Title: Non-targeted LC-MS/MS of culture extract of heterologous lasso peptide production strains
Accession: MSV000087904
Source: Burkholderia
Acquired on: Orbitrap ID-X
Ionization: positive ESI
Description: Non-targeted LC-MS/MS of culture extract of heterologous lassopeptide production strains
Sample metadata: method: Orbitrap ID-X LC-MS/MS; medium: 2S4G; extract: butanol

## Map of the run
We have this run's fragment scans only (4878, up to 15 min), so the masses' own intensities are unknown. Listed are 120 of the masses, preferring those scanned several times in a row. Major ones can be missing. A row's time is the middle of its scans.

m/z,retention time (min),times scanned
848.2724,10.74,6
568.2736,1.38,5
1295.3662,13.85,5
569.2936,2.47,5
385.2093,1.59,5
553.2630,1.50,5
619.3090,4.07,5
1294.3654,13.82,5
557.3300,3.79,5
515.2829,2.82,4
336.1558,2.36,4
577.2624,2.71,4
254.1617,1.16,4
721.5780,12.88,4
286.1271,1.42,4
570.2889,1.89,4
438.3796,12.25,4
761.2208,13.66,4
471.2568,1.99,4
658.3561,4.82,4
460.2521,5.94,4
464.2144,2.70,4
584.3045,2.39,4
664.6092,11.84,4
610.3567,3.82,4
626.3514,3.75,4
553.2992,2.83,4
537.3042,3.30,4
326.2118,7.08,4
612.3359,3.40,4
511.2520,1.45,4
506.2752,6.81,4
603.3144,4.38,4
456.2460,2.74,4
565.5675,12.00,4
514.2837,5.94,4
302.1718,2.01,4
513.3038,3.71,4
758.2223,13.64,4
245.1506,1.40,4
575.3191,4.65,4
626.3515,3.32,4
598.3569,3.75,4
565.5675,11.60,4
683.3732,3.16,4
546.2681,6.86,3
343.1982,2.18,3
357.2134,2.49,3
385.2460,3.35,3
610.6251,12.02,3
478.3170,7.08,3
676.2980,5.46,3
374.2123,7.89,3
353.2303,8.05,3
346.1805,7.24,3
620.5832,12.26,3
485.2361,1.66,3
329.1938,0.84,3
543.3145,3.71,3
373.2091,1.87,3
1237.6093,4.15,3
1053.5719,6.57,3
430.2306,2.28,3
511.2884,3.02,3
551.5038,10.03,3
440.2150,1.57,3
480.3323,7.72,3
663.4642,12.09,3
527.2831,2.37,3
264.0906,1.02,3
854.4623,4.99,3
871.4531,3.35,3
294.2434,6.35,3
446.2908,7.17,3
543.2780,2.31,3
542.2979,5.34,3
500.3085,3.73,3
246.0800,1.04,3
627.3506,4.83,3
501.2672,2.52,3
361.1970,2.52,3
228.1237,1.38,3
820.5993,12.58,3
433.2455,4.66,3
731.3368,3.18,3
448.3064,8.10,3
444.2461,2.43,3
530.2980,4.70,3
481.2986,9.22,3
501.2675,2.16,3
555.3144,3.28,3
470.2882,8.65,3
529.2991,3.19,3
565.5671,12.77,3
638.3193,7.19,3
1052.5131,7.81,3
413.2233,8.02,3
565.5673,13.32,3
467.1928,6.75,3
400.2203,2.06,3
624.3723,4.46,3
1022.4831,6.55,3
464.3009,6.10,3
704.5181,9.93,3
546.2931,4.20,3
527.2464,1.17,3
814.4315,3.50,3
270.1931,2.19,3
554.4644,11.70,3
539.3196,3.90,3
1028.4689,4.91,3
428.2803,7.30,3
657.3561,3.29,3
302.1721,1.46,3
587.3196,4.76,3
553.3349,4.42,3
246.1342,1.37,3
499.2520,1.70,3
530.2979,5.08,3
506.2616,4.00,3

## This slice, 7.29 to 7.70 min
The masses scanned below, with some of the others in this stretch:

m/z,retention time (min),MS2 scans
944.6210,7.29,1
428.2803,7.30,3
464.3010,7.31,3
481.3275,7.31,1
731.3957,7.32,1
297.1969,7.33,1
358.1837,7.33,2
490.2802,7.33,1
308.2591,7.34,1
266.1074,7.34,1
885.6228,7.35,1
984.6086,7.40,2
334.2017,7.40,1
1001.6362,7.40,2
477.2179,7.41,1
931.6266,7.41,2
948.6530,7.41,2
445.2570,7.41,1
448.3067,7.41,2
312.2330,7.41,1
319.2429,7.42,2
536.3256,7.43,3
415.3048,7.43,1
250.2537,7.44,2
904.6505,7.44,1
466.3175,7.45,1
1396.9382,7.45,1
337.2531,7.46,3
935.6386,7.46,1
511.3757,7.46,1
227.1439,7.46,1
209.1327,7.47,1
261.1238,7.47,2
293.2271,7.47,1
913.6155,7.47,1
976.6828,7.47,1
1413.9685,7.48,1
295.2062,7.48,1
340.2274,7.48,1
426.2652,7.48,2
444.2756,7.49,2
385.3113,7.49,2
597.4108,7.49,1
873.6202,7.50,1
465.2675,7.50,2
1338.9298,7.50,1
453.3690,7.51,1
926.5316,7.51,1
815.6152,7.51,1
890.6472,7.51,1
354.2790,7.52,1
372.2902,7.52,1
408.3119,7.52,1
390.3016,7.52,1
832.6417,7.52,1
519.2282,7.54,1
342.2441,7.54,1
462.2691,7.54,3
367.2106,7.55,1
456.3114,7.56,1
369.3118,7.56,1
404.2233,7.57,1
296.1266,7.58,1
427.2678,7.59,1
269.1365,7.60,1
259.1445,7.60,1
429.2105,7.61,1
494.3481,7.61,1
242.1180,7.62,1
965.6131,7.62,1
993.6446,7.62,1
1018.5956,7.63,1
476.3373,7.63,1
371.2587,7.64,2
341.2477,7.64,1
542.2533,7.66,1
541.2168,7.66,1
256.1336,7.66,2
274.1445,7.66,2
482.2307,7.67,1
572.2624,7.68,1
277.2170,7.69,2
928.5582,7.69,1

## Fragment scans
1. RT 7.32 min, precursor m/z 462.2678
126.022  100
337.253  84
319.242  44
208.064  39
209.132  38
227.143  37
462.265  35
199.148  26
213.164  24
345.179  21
Tentative composition C26H40NO4S+.
Fragment ions:
126.022 C2H8NO3S+
199.148 C15H19+
208.064 C7H14NO4S+
209.132 C16H17+
213.164 C16H21+
227.143 C16H19O+
319.242 C24H31+
337.253 C24H33O+
462.265 precursor

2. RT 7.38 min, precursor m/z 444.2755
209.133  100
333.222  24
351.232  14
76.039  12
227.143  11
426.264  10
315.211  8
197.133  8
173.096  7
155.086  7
The ion is C26H38NO5+.
Fragment ions:
76.039 C2H6NO2+
155.086 C12H11+
173.096 C12H13O+
197.133 C15H17+
209.133 C16H17+
227.143 C16H19O+
315.211 C24H27+
333.222 C24H29O+
351.232 C24H31O2+ loss of C2H7NO3
426.264 C26H36NO4+ loss of H2O

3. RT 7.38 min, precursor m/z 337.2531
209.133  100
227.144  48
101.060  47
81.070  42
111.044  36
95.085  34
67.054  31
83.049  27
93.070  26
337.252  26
Small ions: 111.044 C6H7O2+, 101.060 C5H9O2+, 95.085 C7H11+, 93.070 C7H9+, 83.049 C5H7O+, 81.070 C6H9+, 67.054 C5H7+.

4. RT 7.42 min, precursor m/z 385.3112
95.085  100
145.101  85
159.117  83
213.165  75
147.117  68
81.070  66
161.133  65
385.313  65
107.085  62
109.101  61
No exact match. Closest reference: 24-oxocholesterol (LMST01010133), CC(C)C(=O)CCC(C)C1CCC2C3CC=C4CC(O)CCC4(C)C3CCC12C ([M+H-H2O]+ 383.3308), shifted by +1.9793 (+O -CH2). That gives C26H41O2+. Treat the relationship as a lead only.
Fragment ions:
81.070 C6H9+
95.085 C7H11+
107.085 C8H11+
109.101 C8H13+
145.101 C11H13+
147.117 C11H15+
159.117 C12H15+
161.133 C12H17+
213.165 C16H21+
385.313 precursor

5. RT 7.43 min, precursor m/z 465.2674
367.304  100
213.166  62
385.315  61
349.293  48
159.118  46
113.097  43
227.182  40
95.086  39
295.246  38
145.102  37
The ion is C26H41O5S+. This scan alone may not settle the call.

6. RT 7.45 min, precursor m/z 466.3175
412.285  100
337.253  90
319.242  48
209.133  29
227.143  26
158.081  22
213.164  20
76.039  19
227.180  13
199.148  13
Level 2: glycocholic acid | C26H43NO6 | [M+H]+ | CC(CCC(O)=NCC(=O)O)C1CCC2C3C(O)CC4CC(O)CCC4(C)C3CC(O)C12C. Belongs to Lipids and lipid-like molecules / Steroids and steroid derivatives.
Fragment ions:
76.039 C2H6NO2+
158.081 C7H12NO3+ (*C(C)CCC(O)=NCC(=O)O)
199.148 C15H19+
209.133 C16H17+
213.164 C16H21+
227.143 C16H19O+
227.180 C17H23+
319.242 C24H31+
337.253 C24H33O+
412.285 C26H38NO3+ loss of 3 H2O

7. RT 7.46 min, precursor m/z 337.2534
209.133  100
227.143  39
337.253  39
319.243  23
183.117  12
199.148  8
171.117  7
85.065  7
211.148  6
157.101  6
Tentative composition C24H33O+. Possibly formed in the source.
Fragment ions:
85.065 C5H9O+
157.101 C12H13+
171.117 C13H15+
183.117 C14H15+
199.148 C15H19+
209.133 C16H17+
211.148 C16H19+
227.143 C16H19O+
319.243 C24H31+ loss of H2O
337.253 precursor

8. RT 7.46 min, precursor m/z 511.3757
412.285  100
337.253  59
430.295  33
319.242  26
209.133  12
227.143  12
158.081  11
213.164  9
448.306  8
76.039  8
C28H51N2O6+; most likely C28H47NO6 as [M+NH4]+. No structure assigned. Likely class: Steroids and steroid derivatives.
Fragment ions:
76.039 C2H6NO2+
158.081 C7H12NO3+
209.133 C16H17+
213.164 C16H21+
227.143 C16H19O+
412.285 C26H38NO3+
430.295 C26H40NO4+
448.306 C26H42NO5+

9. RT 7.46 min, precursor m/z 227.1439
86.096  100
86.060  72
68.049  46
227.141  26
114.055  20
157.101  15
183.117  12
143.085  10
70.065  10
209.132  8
Small ions: 157.101 C12H13+, 143.085 C11H11+.

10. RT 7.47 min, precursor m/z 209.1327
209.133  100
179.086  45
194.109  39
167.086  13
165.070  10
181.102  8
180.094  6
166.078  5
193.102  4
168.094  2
The ion is C16H17+. Possibly formed in the source.
Fragment ions:
165.070 C13H9+ loss of C3H8
166.078 C13H10+•
167.086 C13H11+ loss of C3H6
179.086 C14H11+ loss of C2H6
180.094 C14H12+•
181.102 C14H13+ loss of C2H4
193.102 C15H13+ loss of CH4
194.109 C15H14+•
209.133 precursor

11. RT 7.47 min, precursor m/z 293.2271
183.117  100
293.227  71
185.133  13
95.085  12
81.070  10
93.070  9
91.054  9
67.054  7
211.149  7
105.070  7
Ranked ion formulas (unconfirmed): C22H29+, score 0.84. Under C22H29+: assigned product ions: 211.149 C16H19+, 185.133 C14H17+, 183.117 C14H15+, 105.070 C8H9+, 95.085 C7H11+, 93.070 C7H9+, 91.054 C7H7+, 81.070 C6H9+, 67.054 C5H7+.

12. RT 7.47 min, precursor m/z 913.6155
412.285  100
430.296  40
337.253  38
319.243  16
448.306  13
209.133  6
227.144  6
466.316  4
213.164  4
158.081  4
The ion is C52H85N2O11+.
Fragment ions:
158.081 C7H12NO3+
209.133 C16H17+
213.164 C16H21+
227.144 C16H19O+
319.243 C24H31+
337.253 C24H33O+
412.285 C26H38NO3+
430.296 C26H40NO4+
448.306 C26H42NO5+
466.316 C26H44NO6+

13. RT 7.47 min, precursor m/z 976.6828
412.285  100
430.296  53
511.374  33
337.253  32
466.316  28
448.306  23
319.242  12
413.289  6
Likely Ala-CA, CC(NC(=O)CCC(C)C1CCC2C3C(O)CC4CC(O)CCC4(C)C3CC(O)C12C)C(=O)O or a close isomer (C27H45NO6, [2M+NH4]+). Likely class: Steroids and steroid derivatives. This ion alone may not settle the call.
Fragment ions:
319.242 C24H31+
337.253 C24H33O+
412.285 C26H38NO3+
430.296 C26H40NO4+
448.306 C26H42NO5+
466.316 C26H44NO6+
511.374 C28H51N2O6+

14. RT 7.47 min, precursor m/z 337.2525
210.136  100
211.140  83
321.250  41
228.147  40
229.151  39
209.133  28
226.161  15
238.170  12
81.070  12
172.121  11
Tentative composition C24H33O+. This scan alone may not settle the call. Some main peaks are unassigned, so the spectrum may be mixed.

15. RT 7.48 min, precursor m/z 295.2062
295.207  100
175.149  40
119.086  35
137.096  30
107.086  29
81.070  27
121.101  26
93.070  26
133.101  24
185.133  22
Ranked ion formulas (unconfirmed): C21H27O+, score 0.77. Under C21H27O+: fragments: 185.133 C14H17+, 175.149 C13H19+, 137.096 C9H13O+, 133.101 C10H13+, 121.101 C9H13+, 119.086 C9H11+, 107.086 C8H11+, 93.070 C7H9+, 81.070 C6H9+.

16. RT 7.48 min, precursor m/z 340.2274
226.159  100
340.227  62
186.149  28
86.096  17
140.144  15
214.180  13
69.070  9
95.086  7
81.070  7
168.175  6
The ion is C22H30NO2+.
Fragment ions:
69.070 C5H9+
81.070 C6H9+
86.096 C5H12N+
95.086 C7H11+
140.144 C9H18N+
168.175 C11H22N+
186.149 C10H20NO2+
214.180 C12H24NO2+
226.159 C16H20N+
340.227 precursor

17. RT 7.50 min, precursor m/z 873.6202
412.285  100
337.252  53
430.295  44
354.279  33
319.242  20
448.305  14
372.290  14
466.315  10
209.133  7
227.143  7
C50H85N2O10+; most likely C50H81NO10 as [M+NH4]+. No structure assigned.
Fragment ions:
209.133 C16H17+
227.143 C16H19O+
319.242 C24H31+
337.252 C24H33O+
354.279 C24H36NO+
372.290 C24H38NO2+
412.285 C26H38NO3+
430.295 C26H40NO4+
448.305 C26H42NO5+
466.315 C26H44NO6+
Ranked candidates:
CC(CCC(=O)NCC(=O)OC1CCC2(C)C(C1)CC(O)C1C2CC(O)C2(C)C(C(C)CCC(=O)O)CCC12)C1CCC2C3C(O)CC4CC(O)CCC4(C)C3CC(O)C12C as [M+NH4]+, p=0.20
CC(CCC(=O)NC(O)C(O)NC(=O)CCC(C)C1CCC2C3C(O)CC4CC(O)CCC4(C)C3CC(O)C12C)C1CCC2C3C(O)CC4CC(O)CCC4(C)C3CC(O)C12C as [M+H]+ (in silico), p=0.06
CC(CCC(=O)OC1CCC2(C)C(C1)CC(O)C1C2CC(O)C2(C)C(C(C)CCC(=O)NCC(=O)O)CCC12)C1CCC2C3C(O)CC4CC(O)CCC4(C)C3CC(O)C12C as [M+NH4]+, p=0.05
not listed, p=0.69

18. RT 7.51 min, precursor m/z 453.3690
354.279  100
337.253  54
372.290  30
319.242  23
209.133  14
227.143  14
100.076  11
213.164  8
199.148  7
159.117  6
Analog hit: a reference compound | CCC(C)CNC(=O)CCC(C)C1CCC2C3C(O)CC4CC(O)CCC4(C)C3CC(O)C12C | [M+NH4]+ | delta -42.0470 | -C3H6. Likely C26H45NO4, observed as [M+NH4]+. The link is tentative.
Fragment ions:
100.076 C5H10NO+
159.117 C12H15+
199.148 C15H19+
213.164 C16H21+
227.143 C16H19O+
354.279 C24H36NO+
372.290 C24H38NO2+

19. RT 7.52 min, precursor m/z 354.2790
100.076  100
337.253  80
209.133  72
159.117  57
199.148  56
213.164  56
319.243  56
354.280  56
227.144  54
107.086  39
The ion is C24H36NO+. Likely class: Steroids and steroid derivatives.
Fragment ions:
100.076 C5H10NO+
107.086 C8H11+
159.117 C12H15+
199.148 C15H19+
209.133 C16H17+
213.164 C16H21+
227.144 C16H19O+
319.243 C24H31+ loss of H2O + NH3
337.253 C24H33O+ loss of NH3
354.280 precursor

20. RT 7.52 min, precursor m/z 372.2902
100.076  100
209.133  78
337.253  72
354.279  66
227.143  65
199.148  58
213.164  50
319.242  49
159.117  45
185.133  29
The ion is C24H38NO2+. Likely class: Steroids and steroid derivatives.
Fragment ions:
100.076 C5H10NO+
159.117 C12H15+
185.133 C14H17+
199.148 C15H19+
213.164 C16H21+
227.143 C16H19O+
319.242 C24H31+ loss of 2 H2O + NH3
337.253 C24H33O+ loss of H2O + NH3
354.279 C24H36NO+ loss of H2O

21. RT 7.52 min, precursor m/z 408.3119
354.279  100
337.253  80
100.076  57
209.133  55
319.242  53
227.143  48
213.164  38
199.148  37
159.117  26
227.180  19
Level 3: related to the [M+H]+ ion of glycocholic acid, CC(CCC(O)=NCC(=O)O)C1CCC2C3C(O)CC4CC(O)CCC4(C)C3CC(O)C12C, with -C2H2O2 (-58.0055 Da). Likely C24H41NO4, observed as [M+H]+. The link is tentative.
Fragment ions:
100.076 C5H10NO+
159.117 C12H15+
199.148 C15H19+
209.133 C16H17+
213.164 C16H21+
319.242 C24H31+
337.253 C24H33O+
354.279 C24H36NO+ loss of 3 H2O

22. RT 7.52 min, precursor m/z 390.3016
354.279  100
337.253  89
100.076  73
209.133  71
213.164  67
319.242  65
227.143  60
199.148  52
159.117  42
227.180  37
Comes out with scan 21, and together they fit one molecule, C24H41NO4, as [M+H]+ there and [M+H-H2O]+ here. That would make the ion C24H40NO3+.
Fragment ions:
100.076 C5H10NO+
159.117 C12H15+
199.148 C15H19+
209.133 C16H17+
213.164 C16H21+
227.180 C17H23+
319.242 C24H31+
337.253 C24H33O+ loss of 2 H2O + NH3
354.279 C24H36NO+ loss of 2 H2O

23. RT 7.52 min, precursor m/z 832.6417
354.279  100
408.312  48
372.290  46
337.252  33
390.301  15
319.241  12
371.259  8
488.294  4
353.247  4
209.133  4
Appears at about the same time as scan 21, and together they fit one molecule, C24H41NO4, as [M+H]+ there and [2M+NH4]+ here. The ion is then C48H86N3O8+.
Fragment ions:
209.133 C16H17+
319.241 C24H31+
337.252 C24H33O+
353.247 C24H33O2+
354.279 C24H36NO+
371.259 C24H35O3+
372.290 C24H38NO2+
390.301 C24H40NO3+
408.312 C24H42NO4+

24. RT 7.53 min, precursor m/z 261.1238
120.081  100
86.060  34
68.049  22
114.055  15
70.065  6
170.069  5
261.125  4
C14H16N2O3, [M+H]+: cyclo(Phe-4-Hyp) or an isomer (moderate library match). O=C1NC(Cc2ccccc2)C(=O)N2CC(O)CC12.
Fragment ions:
68.049 C4H6N+
70.065 C4H8N+
86.060 C4H8NO+
114.055 C5H8NO2+
120.081 C8H10N+
261.125 precursor

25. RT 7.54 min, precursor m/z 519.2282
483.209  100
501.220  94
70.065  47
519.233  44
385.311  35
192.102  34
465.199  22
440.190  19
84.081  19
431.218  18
Small ions: 84.081 C5H10N+, 70.065 C4H8N+.

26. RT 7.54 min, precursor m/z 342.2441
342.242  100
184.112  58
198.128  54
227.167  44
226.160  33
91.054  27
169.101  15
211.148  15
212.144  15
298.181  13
C22H32NO2+; most likely C22H31NO2 as [M+H]+. No structure assigned.
Fragment ions:
91.054 C7H7+
169.101 C13H13+
184.112 C13H14N+
198.128 C14H16N+
211.148 C16H19+
212.144 C15H18N+
226.160 C16H20N+
227.167 C16H21N+•
298.181 C19H24NO2+ loss of C3H8
342.242 precursor

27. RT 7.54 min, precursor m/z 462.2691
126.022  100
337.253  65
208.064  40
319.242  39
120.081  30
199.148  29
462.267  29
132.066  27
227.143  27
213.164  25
Tentative composition C26H40NO4S+.
Fragment ions:
120.081 C8H10N+
126.022 C2H8NO3S+
132.066 C5H10NO3+
199.148 C15H19+
208.064 C7H14NO4S+
213.164 C16H21+
227.143 C16H19O+
319.242 C24H31+
337.253 C24H33O+
462.267 precursor

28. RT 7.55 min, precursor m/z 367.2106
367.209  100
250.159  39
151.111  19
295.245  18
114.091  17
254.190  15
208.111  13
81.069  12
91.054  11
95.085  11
Small ions: 95.085 C7H11+, 91.054 C7H7+, 81.069 C6H9+.

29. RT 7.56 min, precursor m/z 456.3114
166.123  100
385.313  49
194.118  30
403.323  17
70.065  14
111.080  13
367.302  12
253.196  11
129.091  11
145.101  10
Tentative composition C28H42NO4+.
Fragment ions:
70.065 C4H8N+
111.080 C7H11O+
129.091 C7H13O2+
145.101 C11H13+
166.123 C10H16NO+
194.118 C11H16NO2+
253.196 C19H25+

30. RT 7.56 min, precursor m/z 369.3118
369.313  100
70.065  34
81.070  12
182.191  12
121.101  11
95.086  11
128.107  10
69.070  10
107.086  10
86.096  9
Tentatively the lipid FA 18:2 amide of alanine (C21H37NO3, [M+NH4]+).
Fragment ions:
69.070 C5H9+
70.065 C4H8N+
81.070 C6H9+
86.096 C5H12N+
95.086 C7H11+
107.086 C8H11+
121.101 C9H13+
128.107 C7H14NO+
182.191 C12H24N+
369.313 precursor

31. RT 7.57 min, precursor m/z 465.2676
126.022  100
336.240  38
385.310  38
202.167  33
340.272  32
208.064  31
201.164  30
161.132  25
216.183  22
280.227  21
C26H41O5S+; most likely C26H44O7S as [M+H-2H2O]+. No structure assigned. Likely class: Steroids and steroid derivatives.
Fragment ions:
161.132 C12H17+
201.164 C15H21+
385.310 C26H41O2+ loss of SO3
Ranked candidates for C26H44O7S [M+H-2H2O]+:
CC(CCC(=O)OCCS(=O)(=O)O)C1CCC2C3C(O)CC4CC(O)CCC4(C)C3CCC12C (in silico), p=0.14
CCOC(=O)CCC(C)C1CCC2C3C(O)CC4CC(OS(=O)(=O)O)CCC4(C)C3CCC12C (in silico), p=0.05
CCC1C(O)C2C3CCC(C(C)CCC(=O)OS(=O)(=O)O)C3(C)CCC2C2(C)CCC(O)CC12, p=0.03
not listed, p=0.78

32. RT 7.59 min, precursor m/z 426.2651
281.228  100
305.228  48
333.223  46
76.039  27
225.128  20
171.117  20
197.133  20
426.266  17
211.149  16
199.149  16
Tentative composition C26H36NO4+.
Fragment ions:
76.039 C2H6NO2+
171.117 C13H15+
197.133 C15H17+
199.149 C15H19+
211.149 C16H19+
225.128 C16H17O+
333.223 C24H29O+ loss of C2H7NO3
426.266 precursor

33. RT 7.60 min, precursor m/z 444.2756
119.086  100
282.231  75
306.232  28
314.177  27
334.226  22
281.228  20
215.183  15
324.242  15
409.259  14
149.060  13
Tentative composition C26H38NO5+. This scan alone may not settle the call.

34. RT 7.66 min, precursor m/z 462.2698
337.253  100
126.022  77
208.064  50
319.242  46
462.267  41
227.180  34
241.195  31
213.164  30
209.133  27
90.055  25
Tentative composition C26H40NO4S+.
Fragment ions:
90.055 C3H8NO2+
126.022 C2H8NO3S+
208.064 C7H14NO4S+
209.133 C16H17+
213.164 C16H21+
227.180 C17H23+
241.195 C18H25+
319.242 C24H31+
337.253 C24H33O+
462.267 precursor

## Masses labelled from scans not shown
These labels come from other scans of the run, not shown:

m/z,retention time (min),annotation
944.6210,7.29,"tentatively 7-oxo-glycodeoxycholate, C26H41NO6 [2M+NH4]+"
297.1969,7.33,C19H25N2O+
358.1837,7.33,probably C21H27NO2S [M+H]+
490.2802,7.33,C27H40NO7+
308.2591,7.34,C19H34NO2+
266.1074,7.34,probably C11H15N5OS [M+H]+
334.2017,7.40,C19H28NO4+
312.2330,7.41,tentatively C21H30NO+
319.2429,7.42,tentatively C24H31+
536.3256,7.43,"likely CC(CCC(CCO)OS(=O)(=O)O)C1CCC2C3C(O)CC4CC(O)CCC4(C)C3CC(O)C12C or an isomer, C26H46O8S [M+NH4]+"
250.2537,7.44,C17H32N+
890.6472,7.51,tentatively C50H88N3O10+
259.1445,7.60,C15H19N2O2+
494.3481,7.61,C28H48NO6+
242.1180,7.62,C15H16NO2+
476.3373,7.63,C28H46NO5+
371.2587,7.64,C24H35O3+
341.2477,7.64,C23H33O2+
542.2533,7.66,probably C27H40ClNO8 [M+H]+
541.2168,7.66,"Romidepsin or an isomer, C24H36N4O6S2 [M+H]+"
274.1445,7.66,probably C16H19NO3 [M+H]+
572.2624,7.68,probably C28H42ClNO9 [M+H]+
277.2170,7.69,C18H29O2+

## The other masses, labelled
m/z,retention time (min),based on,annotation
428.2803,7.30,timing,probably [M+H-2H2O]+ of the molecule that gives 944.6210 (tentatively 7-oxo-glycodeoxycholate)
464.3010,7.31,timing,probably [M+H]+ of the molecule that gives 944.6210 (tentatively 7-oxo-glycodeoxycholate)
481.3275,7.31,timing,probably [M+NH4]+ of the molecule that gives 944.6210 (tentatively 7-oxo-glycodeoxycholate)
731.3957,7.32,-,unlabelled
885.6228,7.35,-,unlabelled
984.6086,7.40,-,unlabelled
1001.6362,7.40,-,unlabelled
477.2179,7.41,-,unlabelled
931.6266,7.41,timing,probably [2M+H]+ of the molecule that gives 466.3175 (putatively glycocholic acid)
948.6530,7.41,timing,probably [2M+NH4]+ of the molecule that gives 466.3175 (putatively glycocholic acid)
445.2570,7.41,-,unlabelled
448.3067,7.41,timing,probably [M+H-H2O]+ of the molecule that gives 466.3175 (putatively glycocholic acid)
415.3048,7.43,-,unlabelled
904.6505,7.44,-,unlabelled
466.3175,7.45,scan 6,"putatively glycocholic acid, C26H43NO6 [M+H]+"
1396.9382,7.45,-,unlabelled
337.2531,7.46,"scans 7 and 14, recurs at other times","tentatively C24H33O+ (perhaps background, or a peak's tail)"
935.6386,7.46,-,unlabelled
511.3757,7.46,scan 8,probably C28H47NO6 [M+NH4]+
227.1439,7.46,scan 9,unlabelled
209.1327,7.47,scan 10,C16H17+
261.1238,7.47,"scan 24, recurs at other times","tentatively cyclo(Phe-4-Hyp) or an isomer, C14H16N2O3 [M+H]+ (perhaps background, or a peak's tail)"
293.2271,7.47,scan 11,unlabelled
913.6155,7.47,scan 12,C52H85N2O11+
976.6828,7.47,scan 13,"likely Ala-CA or an isomer, C27H45NO6 [2M+NH4]+"
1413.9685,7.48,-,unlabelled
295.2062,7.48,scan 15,unlabelled
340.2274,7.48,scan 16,C22H30NO2+
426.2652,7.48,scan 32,tentatively C26H36NO4+
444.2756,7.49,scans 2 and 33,C26H38NO5+
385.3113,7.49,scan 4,C26H41O2+
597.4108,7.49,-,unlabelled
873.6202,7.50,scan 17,probably C50H81NO10 [M+NH4]+
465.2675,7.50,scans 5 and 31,probably C26H44O7S [M+H-2H2O]+
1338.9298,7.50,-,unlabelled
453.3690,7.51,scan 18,probably C26H45NO4 [M+NH4]+
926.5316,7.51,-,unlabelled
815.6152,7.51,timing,probably [2M+H]+ of the molecule that gives 408.3119 (C24H41NO4)
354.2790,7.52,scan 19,C24H36NO+
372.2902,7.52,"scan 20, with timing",probably [M+H-2H2O]+ of the molecule that gives 408.3119 (C24H41NO4)
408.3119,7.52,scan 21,probably C24H41NO4 [M+H]+
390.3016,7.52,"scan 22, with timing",probably [M+H-H2O]+ of the molecule that gives 408.3119 (C24H41NO4)
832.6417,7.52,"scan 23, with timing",probably [2M+NH4]+ of the molecule that gives 408.3119 (C24H41NO4)
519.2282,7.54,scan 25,unlabelled
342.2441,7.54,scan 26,probably C22H31NO2 [M+H]+
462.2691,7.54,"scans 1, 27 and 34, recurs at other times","tentatively C26H40NO4S+ (perhaps background, or a peak's tail)"
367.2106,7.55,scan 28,unlabelled
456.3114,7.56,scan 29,tentatively C28H42NO4+
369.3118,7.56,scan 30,"tentatively FA 18:2 amide of alanine, C21H37NO3 [M+NH4]+"
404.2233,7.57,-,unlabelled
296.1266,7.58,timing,probably [M+Na]+ of the molecule that gives 274.1445 (C16H19NO3)
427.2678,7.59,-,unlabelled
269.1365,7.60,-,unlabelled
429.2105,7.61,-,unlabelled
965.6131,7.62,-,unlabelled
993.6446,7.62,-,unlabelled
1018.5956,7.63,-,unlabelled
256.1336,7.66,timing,probably [M+H-H2O]+ of the molecule that gives 274.1445 (C16H19NO3)
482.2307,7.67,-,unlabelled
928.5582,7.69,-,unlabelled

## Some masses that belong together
- At 7.29 min, 4 masses probably come from one molecule, tentatively 7-oxo-glycodeoxycholate (C26H41NO6): 944.6210 [2M+NH4]+, 464.3010 [M+H]+, 481.3275 [M+NH4]+ and 428.2803 [M+H-2H2O]+.
- At 7.45 min, 4 masses probably come from one molecule, putatively glycocholic acid (C26H43NO6): 466.3175 [M+H]+, 448.3067 [M+H-H2O]+, 931.6266 [2M+H]+ and 948.6530 [2M+NH4]+.
- At 7.52 min, 5 masses probably come from one molecule, C24H41NO4: 408.3119 [M+H]+, 390.3016 [M+H-H2O]+, 372.2902 [M+H-2H2O]+, 815.6152 [2M+H]+ and 832.6417 [2M+NH4]+.
- At 7.66 min, 3 masses probably come from one molecule, C16H19NO3: 274.1445 [M+H]+, 296.1266 [M+Na]+ and 256.1336 [M+H-H2O]+.